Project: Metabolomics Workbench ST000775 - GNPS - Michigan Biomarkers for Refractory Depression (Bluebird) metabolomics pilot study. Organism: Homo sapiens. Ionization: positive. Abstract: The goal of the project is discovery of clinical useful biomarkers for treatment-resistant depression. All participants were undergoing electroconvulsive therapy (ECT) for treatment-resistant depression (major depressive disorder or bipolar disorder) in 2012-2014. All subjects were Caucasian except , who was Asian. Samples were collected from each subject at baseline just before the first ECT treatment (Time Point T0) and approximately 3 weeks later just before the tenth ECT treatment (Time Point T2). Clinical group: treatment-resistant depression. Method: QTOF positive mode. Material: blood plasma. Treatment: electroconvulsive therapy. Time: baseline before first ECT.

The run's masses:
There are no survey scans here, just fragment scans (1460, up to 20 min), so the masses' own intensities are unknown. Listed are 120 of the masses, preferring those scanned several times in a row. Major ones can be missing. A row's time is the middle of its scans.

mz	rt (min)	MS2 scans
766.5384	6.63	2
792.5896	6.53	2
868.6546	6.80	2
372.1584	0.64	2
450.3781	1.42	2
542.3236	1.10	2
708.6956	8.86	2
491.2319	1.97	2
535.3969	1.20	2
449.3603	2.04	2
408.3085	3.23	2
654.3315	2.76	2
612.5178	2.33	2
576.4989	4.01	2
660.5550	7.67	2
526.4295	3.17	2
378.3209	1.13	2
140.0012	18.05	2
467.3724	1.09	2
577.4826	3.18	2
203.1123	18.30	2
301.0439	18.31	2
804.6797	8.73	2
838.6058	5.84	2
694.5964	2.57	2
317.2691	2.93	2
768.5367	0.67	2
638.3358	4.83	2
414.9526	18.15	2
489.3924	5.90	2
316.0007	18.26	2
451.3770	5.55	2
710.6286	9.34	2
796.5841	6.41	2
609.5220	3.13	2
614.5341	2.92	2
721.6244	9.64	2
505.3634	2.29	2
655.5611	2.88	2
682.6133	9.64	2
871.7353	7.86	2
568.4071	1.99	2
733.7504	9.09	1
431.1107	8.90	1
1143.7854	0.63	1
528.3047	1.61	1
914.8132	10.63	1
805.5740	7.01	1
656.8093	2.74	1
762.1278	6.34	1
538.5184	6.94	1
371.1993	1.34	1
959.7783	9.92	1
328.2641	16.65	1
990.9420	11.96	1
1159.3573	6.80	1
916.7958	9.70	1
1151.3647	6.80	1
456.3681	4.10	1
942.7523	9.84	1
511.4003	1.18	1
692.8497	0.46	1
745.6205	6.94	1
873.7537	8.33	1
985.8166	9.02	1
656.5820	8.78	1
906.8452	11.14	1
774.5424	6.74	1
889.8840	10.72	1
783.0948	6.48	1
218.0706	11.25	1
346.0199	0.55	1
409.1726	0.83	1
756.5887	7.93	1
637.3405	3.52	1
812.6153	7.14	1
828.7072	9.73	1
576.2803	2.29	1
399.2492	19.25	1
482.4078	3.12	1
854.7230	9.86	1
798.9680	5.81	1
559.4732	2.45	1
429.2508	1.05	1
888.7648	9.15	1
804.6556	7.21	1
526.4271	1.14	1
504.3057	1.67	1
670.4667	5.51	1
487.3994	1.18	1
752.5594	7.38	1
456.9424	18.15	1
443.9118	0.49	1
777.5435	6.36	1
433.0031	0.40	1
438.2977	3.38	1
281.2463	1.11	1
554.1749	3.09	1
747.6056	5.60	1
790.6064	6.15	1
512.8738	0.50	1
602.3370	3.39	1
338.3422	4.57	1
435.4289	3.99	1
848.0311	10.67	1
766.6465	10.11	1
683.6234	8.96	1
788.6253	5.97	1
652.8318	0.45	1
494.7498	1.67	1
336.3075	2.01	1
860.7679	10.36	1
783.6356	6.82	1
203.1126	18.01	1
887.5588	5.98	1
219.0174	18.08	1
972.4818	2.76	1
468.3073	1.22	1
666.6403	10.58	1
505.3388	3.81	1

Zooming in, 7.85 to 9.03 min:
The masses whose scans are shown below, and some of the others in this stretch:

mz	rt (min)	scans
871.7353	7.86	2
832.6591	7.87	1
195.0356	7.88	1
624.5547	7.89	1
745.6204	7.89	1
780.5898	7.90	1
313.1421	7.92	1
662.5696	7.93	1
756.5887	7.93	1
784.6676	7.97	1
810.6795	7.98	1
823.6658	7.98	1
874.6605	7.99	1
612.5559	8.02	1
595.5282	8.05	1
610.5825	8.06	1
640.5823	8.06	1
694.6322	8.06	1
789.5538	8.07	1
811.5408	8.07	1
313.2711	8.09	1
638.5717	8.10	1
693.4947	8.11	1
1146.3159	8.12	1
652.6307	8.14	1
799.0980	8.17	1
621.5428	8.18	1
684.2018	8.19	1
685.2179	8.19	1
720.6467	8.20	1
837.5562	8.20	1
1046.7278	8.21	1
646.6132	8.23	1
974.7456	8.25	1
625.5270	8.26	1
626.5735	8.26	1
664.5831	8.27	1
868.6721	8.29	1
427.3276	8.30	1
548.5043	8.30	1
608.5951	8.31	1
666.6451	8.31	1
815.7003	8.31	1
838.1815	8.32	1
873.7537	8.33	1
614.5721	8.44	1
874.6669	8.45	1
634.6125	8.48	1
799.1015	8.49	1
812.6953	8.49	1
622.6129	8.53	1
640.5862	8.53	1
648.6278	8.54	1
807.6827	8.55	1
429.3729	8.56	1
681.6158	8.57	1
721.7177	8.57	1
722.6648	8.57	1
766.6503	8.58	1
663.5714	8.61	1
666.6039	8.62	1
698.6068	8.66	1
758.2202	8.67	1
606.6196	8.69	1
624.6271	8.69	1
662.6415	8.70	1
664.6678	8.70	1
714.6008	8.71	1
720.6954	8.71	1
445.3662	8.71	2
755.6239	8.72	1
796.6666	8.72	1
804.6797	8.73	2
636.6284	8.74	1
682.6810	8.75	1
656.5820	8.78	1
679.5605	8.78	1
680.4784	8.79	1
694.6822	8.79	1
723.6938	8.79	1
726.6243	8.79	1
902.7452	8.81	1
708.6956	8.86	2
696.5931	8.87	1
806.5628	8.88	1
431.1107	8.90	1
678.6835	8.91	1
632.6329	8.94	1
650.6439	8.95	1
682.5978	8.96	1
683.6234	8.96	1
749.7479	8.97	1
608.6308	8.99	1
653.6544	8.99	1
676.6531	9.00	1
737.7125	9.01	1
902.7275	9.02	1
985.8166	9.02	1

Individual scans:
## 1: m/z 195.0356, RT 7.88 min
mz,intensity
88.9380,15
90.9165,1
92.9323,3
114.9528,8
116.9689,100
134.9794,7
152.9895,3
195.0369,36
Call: Reads as inorganic or metal-containing ion.

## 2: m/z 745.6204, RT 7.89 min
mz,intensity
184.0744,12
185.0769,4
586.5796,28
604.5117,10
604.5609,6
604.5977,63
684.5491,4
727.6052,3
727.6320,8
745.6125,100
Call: Formula candidates: C42H86N2O6P+ 0.36.

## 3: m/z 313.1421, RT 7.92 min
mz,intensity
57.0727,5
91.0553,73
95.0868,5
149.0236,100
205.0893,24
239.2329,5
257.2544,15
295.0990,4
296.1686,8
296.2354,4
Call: Formula candidates: C19H21O4+ 0.68. If right, neutral C19H20O4, [M+H]+. Under C19H21O4+: peaks explained: 149.0236 C8H5O3+, 95.0868 C7H11+, 91.0553 C7H7+.

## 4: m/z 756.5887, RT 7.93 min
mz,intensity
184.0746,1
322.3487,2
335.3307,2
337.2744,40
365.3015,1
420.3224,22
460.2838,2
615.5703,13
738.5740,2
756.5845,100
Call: Mass differences fit C2H8NO4P to 615.5703. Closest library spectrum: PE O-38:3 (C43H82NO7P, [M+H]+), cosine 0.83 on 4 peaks; too weak to name it. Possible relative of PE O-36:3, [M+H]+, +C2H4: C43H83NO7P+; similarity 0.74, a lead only.

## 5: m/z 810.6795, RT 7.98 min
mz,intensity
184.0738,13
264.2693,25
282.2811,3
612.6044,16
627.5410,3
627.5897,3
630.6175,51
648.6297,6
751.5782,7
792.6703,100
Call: Tentatively the lipid HexCer 42:2;O2 (C48H91NO8, [M+H]+).
Assigned peaks:
- m/z 264.2693 C18H34N+
- m/z 630.6175 C42H80NO2+ (loss of C6H12O6)
- m/z 648.6297 C42H82NO3+ (loss of C6H10O5)
- m/z 792.6703 C48H90NO7+ (loss of H2O)

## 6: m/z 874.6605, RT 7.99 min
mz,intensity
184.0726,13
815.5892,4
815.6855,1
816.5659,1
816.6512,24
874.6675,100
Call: Ion formula probably C52H93NO7P+.

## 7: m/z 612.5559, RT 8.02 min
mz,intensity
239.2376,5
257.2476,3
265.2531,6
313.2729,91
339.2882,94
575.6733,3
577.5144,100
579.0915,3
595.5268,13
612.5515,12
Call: Composition C37H74NO5+; not identified further. Likely class: Glycerolipids.
Assigned peaks:
- m/z 239.2376 C16H31O+
- m/z 265.2531 C18H33O+
- m/z 313.2729 C19H37O3+
- m/z 339.2882 C21H39O3+
- m/z 595.5268 C37H71O5+ (loss of NH3)
- m/z 612.5515 C37H74NO5+ precursor

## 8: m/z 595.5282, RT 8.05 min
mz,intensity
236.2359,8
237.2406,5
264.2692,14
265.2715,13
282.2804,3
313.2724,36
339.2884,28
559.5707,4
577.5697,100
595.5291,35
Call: Ion formula probably C37H71O5+. Some main peaks are unassigned, so the spectrum may be mixed.

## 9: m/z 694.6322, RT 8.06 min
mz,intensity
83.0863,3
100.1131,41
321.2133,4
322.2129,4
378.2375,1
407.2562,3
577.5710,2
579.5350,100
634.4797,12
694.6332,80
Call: Ion formula probably C43H84NO5+.
Assigned peaks:
- m/z 100.1131 C6H14N+
- m/z 579.5350 C37H71O4+ (loss of C6H13NO)
- m/z 694.6332 C43H84NO5+ precursor

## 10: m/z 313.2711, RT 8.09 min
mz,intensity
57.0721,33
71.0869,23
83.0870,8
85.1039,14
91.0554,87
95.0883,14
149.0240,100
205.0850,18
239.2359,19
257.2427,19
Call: Ion formula probably C19H37O3+. This scan alone may not settle the call.

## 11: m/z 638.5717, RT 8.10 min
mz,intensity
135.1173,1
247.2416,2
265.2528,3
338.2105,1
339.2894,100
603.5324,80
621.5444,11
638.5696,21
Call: Lipid: DG 18:1_18:1 (C39H72O5, [M+NH4]+).
Assigned peaks:
- m/z 339.2894 C21H39O3+
- m/z 603.5324 C39H71O4+ (loss of H2O + NH3)
- m/z 621.5444 C39H73O5+ (loss of NH3)
- m/z 638.5696 C39H76NO5+ precursor

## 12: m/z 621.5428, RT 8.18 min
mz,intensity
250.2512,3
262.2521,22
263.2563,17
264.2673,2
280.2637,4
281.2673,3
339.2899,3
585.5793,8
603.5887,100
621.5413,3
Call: Comes out with scan 11, and the two masses fit one molecule, C39H72O5, as [M+NH4]+ there and [M+H]+ here. The ion is then C39H73O5+.

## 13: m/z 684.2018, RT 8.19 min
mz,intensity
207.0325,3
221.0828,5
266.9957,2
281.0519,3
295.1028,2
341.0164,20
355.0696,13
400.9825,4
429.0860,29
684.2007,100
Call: Reads as siloxane background ion.

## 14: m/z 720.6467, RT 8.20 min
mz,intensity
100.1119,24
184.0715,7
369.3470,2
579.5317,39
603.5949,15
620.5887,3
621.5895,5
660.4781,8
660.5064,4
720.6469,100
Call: Ion formula probably C45H86NO5+. This scan alone may not settle the call.

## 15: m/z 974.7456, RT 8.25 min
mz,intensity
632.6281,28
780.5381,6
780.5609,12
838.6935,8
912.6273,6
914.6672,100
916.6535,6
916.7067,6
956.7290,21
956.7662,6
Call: Ion formula probably C54H104NO13+. Likely class: Sphingolipids.
Assigned peaks:
- m/z 838.6935 C53H92NO6+
- m/z 914.6672 C51H94O13+•
- m/z 916.7067 C51H98NO12+ (loss of C3H6O)

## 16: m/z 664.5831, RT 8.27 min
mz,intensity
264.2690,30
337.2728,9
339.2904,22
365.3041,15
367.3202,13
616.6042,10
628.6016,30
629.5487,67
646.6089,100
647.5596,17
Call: Composition C41H78NO5+; not identified further. Likely class: Glycerolipids.
Assigned peaks:
- m/z 264.2690 C18H34N+
- m/z 337.2728 C21H37O3+
- m/z 339.2904 C21H39O3+
- m/z 365.3041 C23H41O3+
- m/z 367.3202 C23H43O3+
- m/z 629.5487 C41H73O4+ (loss of H2O + NH3)
- m/z 647.5596 C41H75O5+ (loss of NH3)

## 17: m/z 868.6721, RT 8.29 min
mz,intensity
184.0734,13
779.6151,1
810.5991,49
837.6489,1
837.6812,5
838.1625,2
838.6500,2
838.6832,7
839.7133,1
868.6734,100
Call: Tentatively the lipid PC 40:0 (C48H96NO8P, [M+Na]+).
Assigned peaks:
- m/z 810.5991 C44H86NNaO8P+ (loss of C4H10)
- m/z 868.6734 C48H96NNaO8P+ precursor

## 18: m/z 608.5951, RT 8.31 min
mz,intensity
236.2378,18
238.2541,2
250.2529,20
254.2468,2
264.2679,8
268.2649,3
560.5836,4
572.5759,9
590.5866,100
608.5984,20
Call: Tentatively the lipid Cer 39:1;O2 (C39H77NO3, [M+H]+).
Assigned peaks:
- m/z 236.2378 C16H30N+
- m/z 250.2529 C17H32N+
- m/z 264.2679 C18H34N+
- m/z 572.5759 C39H74NO+ (loss of 2 H2O)
- m/z 590.5866 C39H76NO2+ (loss of H2O)
- m/z 608.5984 C39H78NO3+ precursor

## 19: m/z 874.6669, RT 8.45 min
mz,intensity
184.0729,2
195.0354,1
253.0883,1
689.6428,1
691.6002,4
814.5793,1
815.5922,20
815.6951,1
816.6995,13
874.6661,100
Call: Tentatively the lipid PC O-42:4 (C50H94NO7P, [M+Na]+).
Assigned peaks:
- m/z 253.0883 C16H13O3+
- m/z 815.5922 C47H85NaO7P+ (loss of C3H9N)
- m/z 874.6661 C50H94NNaO7P+ precursor

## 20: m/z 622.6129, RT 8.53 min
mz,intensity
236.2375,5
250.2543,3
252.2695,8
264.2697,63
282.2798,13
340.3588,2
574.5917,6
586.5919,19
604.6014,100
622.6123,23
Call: Fragments are those of a ceramide. Mass fits Cer 18:1;O2/22:0, C40H79NO3, as [M+H]+.
Assigned peaks:
- m/z 236.2375 C16H30N+
- m/z 252.2695 C17H34N+
- m/z 264.2697 C18H34N+
- m/z 282.2798 C18H36NO+
- m/z 574.5917 C39H76NO+ (loss of CH4O2)
- m/z 586.5919 C40H76NO+ (loss of 2 H2O)
- m/z 604.6014 C40H78NO2+ (loss of H2O)
- m/z 622.6123 C40H80NO3+ precursor

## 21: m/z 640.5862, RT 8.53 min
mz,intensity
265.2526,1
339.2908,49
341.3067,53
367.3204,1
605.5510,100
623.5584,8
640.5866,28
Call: Fragments are those of a diacylglycerol. Mass fits DG 18:0_18:1, C39H74O5, as [M+NH4]+.
Assigned peaks:
- m/z 339.2908 C21H39O3+
- m/z 341.3067 C21H41O3+
- m/z 605.5510 C39H73O4+ (loss of H2O + NH3)
- m/z 623.5584 C39H75O5+ (loss of NH3)
- m/z 640.5866 C39H78NO5+ precursor

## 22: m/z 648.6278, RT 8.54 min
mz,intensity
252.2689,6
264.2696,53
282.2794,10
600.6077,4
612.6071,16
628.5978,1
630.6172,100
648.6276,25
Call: The fragments point to ceramide: Cer 18:1;O2/24:1, C42H81NO3, [M+H]+.
Assigned peaks:
- m/z 252.2689 C17H34N+
- m/z 264.2696 C18H34N+
- m/z 282.2794 C18H36NO+
- m/z 600.6077 C41H78NO+ (loss of CH4O2)
- m/z 612.6071 C42H78NO+ (loss of 2 H2O)
- m/z 630.6172 C42H80NO2+ (loss of H2O)
- m/z 648.6276 C42H82NO3+ precursor

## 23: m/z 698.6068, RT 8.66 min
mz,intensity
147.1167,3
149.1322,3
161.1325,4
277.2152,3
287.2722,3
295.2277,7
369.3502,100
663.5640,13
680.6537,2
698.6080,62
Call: Likely formula C45H76O4 ([M+NH4]+, ion C45H80NO4+). Likely class: Steroids and steroid derivatives.
Assigned peaks:
- m/z 295.2277 C18H31O3+
- m/z 369.3502 C27H45+
- m/z 698.6080 C45H80NO4+ precursor

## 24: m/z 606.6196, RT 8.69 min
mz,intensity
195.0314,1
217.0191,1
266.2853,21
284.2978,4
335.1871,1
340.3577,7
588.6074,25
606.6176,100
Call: Composition C40H80NO2+; not identified further. Likely class: Sphingolipids.
Assigned peaks:
- m/z 266.2853 C18H36N+
- m/z 340.3577 C22H46NO+
- m/z 588.6074 C40H78NO+ (loss of H2O)
- m/z 606.6176 C40H80NO2+ precursor

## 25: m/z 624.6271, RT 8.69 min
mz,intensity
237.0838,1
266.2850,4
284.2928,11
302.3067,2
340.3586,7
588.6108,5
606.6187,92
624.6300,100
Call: C40H81NO3, seen as [M+H]+: Cer 40:0;O2.
Assigned peaks:
- m/z 266.2850 C18H36N+
- m/z 302.3067 C18H40NO2+
- m/z 340.3586 C22H46NO+
- m/z 588.6108 C40H78NO+ (loss of 2 H2O)
- m/z 606.6187 C40H80NO2+ (loss of H2O)
- m/z 624.6300 C40H82NO3+ precursor

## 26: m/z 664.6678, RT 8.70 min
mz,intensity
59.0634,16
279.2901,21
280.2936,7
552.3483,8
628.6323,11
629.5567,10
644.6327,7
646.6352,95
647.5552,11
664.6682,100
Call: Formula candidates: C42H86N3O2+ 0.09.

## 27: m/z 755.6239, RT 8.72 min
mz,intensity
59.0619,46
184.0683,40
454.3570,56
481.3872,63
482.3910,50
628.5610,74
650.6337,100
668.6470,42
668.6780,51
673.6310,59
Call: Ion formula probably C47H83N2O5+. This ion alone may not settle the call.

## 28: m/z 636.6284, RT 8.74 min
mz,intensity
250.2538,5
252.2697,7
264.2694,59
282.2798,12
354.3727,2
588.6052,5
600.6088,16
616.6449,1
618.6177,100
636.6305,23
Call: Fragments are those of a ceramide. Mass fits Cer 18:1;O2/23:0, C41H81NO3, as [M+H]+. Double-bond positions are not determined.
Assigned peaks:
- m/z 250.2538 C17H32N+
- m/z 252.2697 C17H34N+
- m/z 264.2694 C18H34N+
- m/z 282.2798 C18H36NO+
- m/z 588.6052 C40H78NO+ (loss of CH4O2)
- m/z 600.6088 C41H78NO+ (loss of 2 H2O)
- m/z 618.6177 C41H80NO2+ (loss of H2O)
- m/z 636.6305 C41H82NO3+ precursor

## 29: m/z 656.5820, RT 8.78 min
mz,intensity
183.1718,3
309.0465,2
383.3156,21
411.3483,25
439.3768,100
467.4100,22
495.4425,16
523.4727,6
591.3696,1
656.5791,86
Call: triacylglycerol; TG 36:0; C39H74O6; [M+NH4]+.
Assigned peaks:
- m/z 383.3156 C23H43O4+
- m/z 411.3483 C25H47O4+
- m/z 439.3768 C27H51O4+
- m/z 467.4100 C29H55O4+ (loss of C10H23NO2)
- m/z 495.4425 C31H59O4+ (loss of C8H19NO2)
- m/z 523.4727 C33H63O4+ (loss of C6H15NO2)
- m/z 656.5791 C39H78NO6+ precursor

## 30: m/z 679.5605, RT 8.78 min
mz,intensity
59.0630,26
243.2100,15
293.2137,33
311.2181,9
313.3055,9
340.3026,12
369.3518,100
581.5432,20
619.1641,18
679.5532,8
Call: Ion formula probably C45H75O4+. Likely class: Steroids and steroid derivatives. This scan alone may not settle the call.
Assigned peaks:
- m/z 243.2100 C18H27+
- m/z 293.2137 C18H29O3+
- m/z 369.3518 C27H45+

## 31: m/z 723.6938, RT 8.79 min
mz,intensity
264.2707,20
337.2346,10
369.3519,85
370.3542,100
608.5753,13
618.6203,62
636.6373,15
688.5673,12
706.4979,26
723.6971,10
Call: Formula candidates: C45H91N2O4+ 0.14.

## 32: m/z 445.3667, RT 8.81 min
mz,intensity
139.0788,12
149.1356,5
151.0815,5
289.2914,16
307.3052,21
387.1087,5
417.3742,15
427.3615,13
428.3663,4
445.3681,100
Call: Ion formula probably C29H49O3+.

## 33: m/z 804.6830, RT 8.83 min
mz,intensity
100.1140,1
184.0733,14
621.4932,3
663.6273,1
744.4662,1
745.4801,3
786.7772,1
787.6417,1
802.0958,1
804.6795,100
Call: ether phosphatidylcholine; PC O-38:0; C46H94NO7P; [M+H]+. Only the total of carbons and double bonds is known.
Assigned peaks:
- m/z 184.0733 C5H15NO4P+
- m/z 804.6795 C46H95NO7P+ precursor

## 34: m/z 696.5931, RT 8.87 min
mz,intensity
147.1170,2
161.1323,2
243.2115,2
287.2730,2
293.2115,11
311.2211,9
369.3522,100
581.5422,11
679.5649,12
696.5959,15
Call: Likely formula C45H74O4 ([M+NH4]+, ion C45H78NO4+). Likely class: Steroids and steroid derivatives.
Assigned peaks:
- m/z 293.2115 C18H29O3+
- m/z 311.2211 C18H31O4+
- m/z 369.3522 C27H45+
- m/z 679.5649 C45H75O4+ (loss of NH3)
- m/z 696.5959 C45H78NO4+ precursor

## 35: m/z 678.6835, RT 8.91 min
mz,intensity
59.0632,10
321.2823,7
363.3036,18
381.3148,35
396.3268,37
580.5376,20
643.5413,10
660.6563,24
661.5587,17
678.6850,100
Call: Reads as inorganic or metal-containing ion. This scan alone may not settle the call.

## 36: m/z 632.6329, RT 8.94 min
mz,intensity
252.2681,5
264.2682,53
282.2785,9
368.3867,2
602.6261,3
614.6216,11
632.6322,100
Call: Composition C42H82NO2+; not identified further.
Assigned peaks:
- m/z 252.2681 C17H34N+
- m/z 264.2682 C18H34N+
- m/z 282.2785 C18H36NO+
- m/z 602.6261 C41H80NO+ (loss of CH2O)
- m/z 614.6216 C42H80NO+ (loss of H2O)
- m/z 632.6322 C42H82NO2+ precursor

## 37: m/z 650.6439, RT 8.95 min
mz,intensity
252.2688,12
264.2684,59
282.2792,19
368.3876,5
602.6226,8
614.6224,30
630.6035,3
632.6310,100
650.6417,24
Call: ceramide; Cer 18:1;O2/24:0; C42H83NO3; [M+H]+.
Assigned peaks:
- m/z 252.2688 C17H34N+
- m/z 264.2684 C18H34N+
- m/z 282.2792 C18H36NO+
- m/z 368.3876 C24H50NO+
- m/z 602.6226 C41H80NO+ (loss of CH4O2)
- m/z 614.6224 C42H80NO+ (loss of 2 H2O)
- m/z 632.6310 C42H82NO2+ (loss of H2O)
- m/z 650.6417 C42H84NO3+ precursor

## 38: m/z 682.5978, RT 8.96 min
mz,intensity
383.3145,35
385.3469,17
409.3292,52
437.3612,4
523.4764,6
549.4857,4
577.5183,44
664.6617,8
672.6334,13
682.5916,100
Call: Level 3: TG 38:1 | C41H76O6 | [M+NH4]+.
Assigned peaks:
- m/z 383.3145 C23H43O4+
- m/z 437.3612 C27H49O4+
- m/z 523.4764 C33H63O4+ (loss of C8H17NO2)
- m/z 549.4857 C35H65O4+ (loss of C6H15NO2)
- m/z 577.5183 C37H69O4+ (loss of C4H11NO2)
- m/z 682.5916 C41H80NO6+ precursor

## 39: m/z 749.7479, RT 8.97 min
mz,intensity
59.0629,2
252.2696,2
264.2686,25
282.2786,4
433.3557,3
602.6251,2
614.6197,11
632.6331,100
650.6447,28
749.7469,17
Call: Lipid Cer 48:2;O2 (C48H93NO3, [M+NH4]+); chains and positions are not fixed.
Assigned peaks:
- m/z 264.2686 C18H34N+
- m/z 632.6331 C42H82NO2+ (loss of C6H15NO)
- m/z 650.6447 C42H84NO3+ (loss of C6H13N)
- m/z 749.7469 C48H97N2O3+ precursor

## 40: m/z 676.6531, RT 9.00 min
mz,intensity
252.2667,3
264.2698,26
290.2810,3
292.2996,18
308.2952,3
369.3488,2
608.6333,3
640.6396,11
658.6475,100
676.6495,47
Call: Tentatively the lipid Cer 44:2;O2 (C44H85NO3, [M+H]+).
Assigned peaks:
- m/z 264.2698 C18H34N+
- m/z 292.2996 C20H38N+
- m/z 640.6396 C44H82NO+ (loss of 2 H2O)
- m/z 658.6475 C44H84NO2+ (loss of H2O)

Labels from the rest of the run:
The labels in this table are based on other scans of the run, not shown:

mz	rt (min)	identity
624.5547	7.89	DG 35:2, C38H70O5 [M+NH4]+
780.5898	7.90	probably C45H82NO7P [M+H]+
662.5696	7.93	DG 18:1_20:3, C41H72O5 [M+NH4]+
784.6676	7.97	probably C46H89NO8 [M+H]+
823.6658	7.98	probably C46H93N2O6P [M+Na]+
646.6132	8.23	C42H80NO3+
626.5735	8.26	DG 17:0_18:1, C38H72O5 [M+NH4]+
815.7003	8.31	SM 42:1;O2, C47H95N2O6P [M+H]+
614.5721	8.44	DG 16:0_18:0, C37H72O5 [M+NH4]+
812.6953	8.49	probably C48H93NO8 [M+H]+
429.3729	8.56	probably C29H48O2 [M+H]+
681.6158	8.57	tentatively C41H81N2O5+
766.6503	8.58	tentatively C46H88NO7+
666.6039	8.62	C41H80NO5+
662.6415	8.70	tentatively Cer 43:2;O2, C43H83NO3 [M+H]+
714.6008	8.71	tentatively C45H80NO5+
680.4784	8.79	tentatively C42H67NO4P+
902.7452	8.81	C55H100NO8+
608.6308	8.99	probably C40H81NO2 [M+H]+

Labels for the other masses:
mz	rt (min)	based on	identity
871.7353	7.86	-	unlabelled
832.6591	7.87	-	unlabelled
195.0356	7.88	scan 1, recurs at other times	probably an inorganic or metal-containing ion (perhaps background, or a peak's tail)
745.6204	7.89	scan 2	unlabelled
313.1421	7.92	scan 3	unlabelled
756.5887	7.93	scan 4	unlabelled
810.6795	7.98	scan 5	tentatively HexCer 42:2;O2, C48H91NO8 [M+H]+
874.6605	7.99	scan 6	tentatively C52H93NO7P+
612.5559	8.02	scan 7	C37H74NO5+
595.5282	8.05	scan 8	tentatively C37H71O5+ (the spectrum may be mixed)
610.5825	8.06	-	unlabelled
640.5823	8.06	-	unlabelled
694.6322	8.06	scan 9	tentatively C43H84NO5+
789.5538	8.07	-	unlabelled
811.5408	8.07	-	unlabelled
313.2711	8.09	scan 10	tentatively C19H37O3+
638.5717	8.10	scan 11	DG 18:1_18:1, C39H72O5 [M+NH4]+
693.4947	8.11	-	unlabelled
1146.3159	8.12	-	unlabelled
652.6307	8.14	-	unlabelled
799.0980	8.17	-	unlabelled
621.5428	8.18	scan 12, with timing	probably [M+H]+ of the molecule that gives 638.5717 (DG 18:1_18:1)
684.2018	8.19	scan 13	probably a siloxane background ion
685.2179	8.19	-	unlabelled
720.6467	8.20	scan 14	tentatively C45H86NO5+
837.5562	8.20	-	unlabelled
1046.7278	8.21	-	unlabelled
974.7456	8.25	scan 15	tentatively C54H104NO13+
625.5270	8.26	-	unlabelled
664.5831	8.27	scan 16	C41H78NO5+
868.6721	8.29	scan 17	tentatively PC 40:0, C48H96NO8P [M+Na]+
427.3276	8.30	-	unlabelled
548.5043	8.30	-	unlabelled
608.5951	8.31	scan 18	tentatively Cer 39:1;O2, C39H77NO3 [M+H]+
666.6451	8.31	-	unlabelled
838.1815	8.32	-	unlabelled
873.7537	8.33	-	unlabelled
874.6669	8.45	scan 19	tentatively PC O-42:4, C50H94NO7P [M+Na]+
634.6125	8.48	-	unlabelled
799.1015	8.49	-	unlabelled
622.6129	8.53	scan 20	Cer 18:1;O2/22:0, C40H79NO3 [M+H]+
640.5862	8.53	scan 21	DG 18:0_18:1, C39H74O5 [M+NH4]+
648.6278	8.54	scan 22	Cer 18:1;O2/24:1, C42H81NO3 [M+H]+
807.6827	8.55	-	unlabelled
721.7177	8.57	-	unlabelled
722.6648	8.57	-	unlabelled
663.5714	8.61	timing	probably [M+H-H2O]+ of the molecule that gives 698.6068 (C45H76O4)
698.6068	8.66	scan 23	probably C45H76O4 [M+NH4]+
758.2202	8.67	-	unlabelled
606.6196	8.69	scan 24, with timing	probably [M+H-H2O]+ of the molecule that gives 624.6271 (putatively Cer 40:0;O2)
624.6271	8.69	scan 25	putatively Cer 40:0;O2, C40H81NO3 [M+H]+
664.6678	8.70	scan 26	unlabelled
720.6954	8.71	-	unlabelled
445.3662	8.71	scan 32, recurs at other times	tentatively C29H49O3+ (perhaps background, or a peak's tail)
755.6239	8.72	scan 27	tentatively C47H83N2O5+
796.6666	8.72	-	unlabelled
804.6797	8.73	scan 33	PC O-38:0, C46H94NO7P [M+H]+
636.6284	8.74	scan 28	Cer 18:1;O2/23:0, C41H81NO3 [M+H]+
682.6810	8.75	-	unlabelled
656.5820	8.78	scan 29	TG 36:0, C39H74O6 [M+NH4]+
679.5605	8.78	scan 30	tentatively C45H75O4+
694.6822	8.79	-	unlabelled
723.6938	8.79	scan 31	unlabelled
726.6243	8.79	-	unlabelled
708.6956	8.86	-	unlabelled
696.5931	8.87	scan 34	probably C45H74O4 [M+NH4]+
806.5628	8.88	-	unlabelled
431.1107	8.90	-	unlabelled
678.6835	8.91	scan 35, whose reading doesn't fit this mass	unlabelled
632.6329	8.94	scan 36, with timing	probably [M+H-H2O]+ of the molecule that gives 650.6439 (Cer 18:1;O2/24:0)
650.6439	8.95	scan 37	Cer 18:1;O2/24:0, C42H83NO3 [M+H]+
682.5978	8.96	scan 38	TG 38:1, C41H76O6 [M+NH4]+
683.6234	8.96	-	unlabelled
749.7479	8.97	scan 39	Cer 48:2;O2, C48H93NO3 [M+NH4]+
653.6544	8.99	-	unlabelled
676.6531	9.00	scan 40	tentatively Cer 44:2;O2, C44H85NO3 [M+H]+
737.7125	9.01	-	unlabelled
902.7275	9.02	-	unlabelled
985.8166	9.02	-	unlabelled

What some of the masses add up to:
- At 8.10 min, 2 masses probably come from one molecule, DG 18:1_18:1 (C39H72O5): 638.5717 [M+NH4]+ and 621.5428 [M+H]+.
- At 8.66 min, 2 masses probably come from one molecule, C45H76O4: 698.6068 [M+NH4]+ and 663.5714 [M+H-H2O]+.
- At 8.69 min, 2 masses probably come from one molecule, putatively Cer 40:0;O2 (C40H81NO3): 624.6271 [M+H]+ and 606.6196 [M+H-H2O]+.
- At 8.95 min, 2 masses probably come from one molecule, Cer 18:1;O2/24:0 (C42H83NO3): 650.6439 [M+H]+ and 632.6329 [M+H-H2O]+.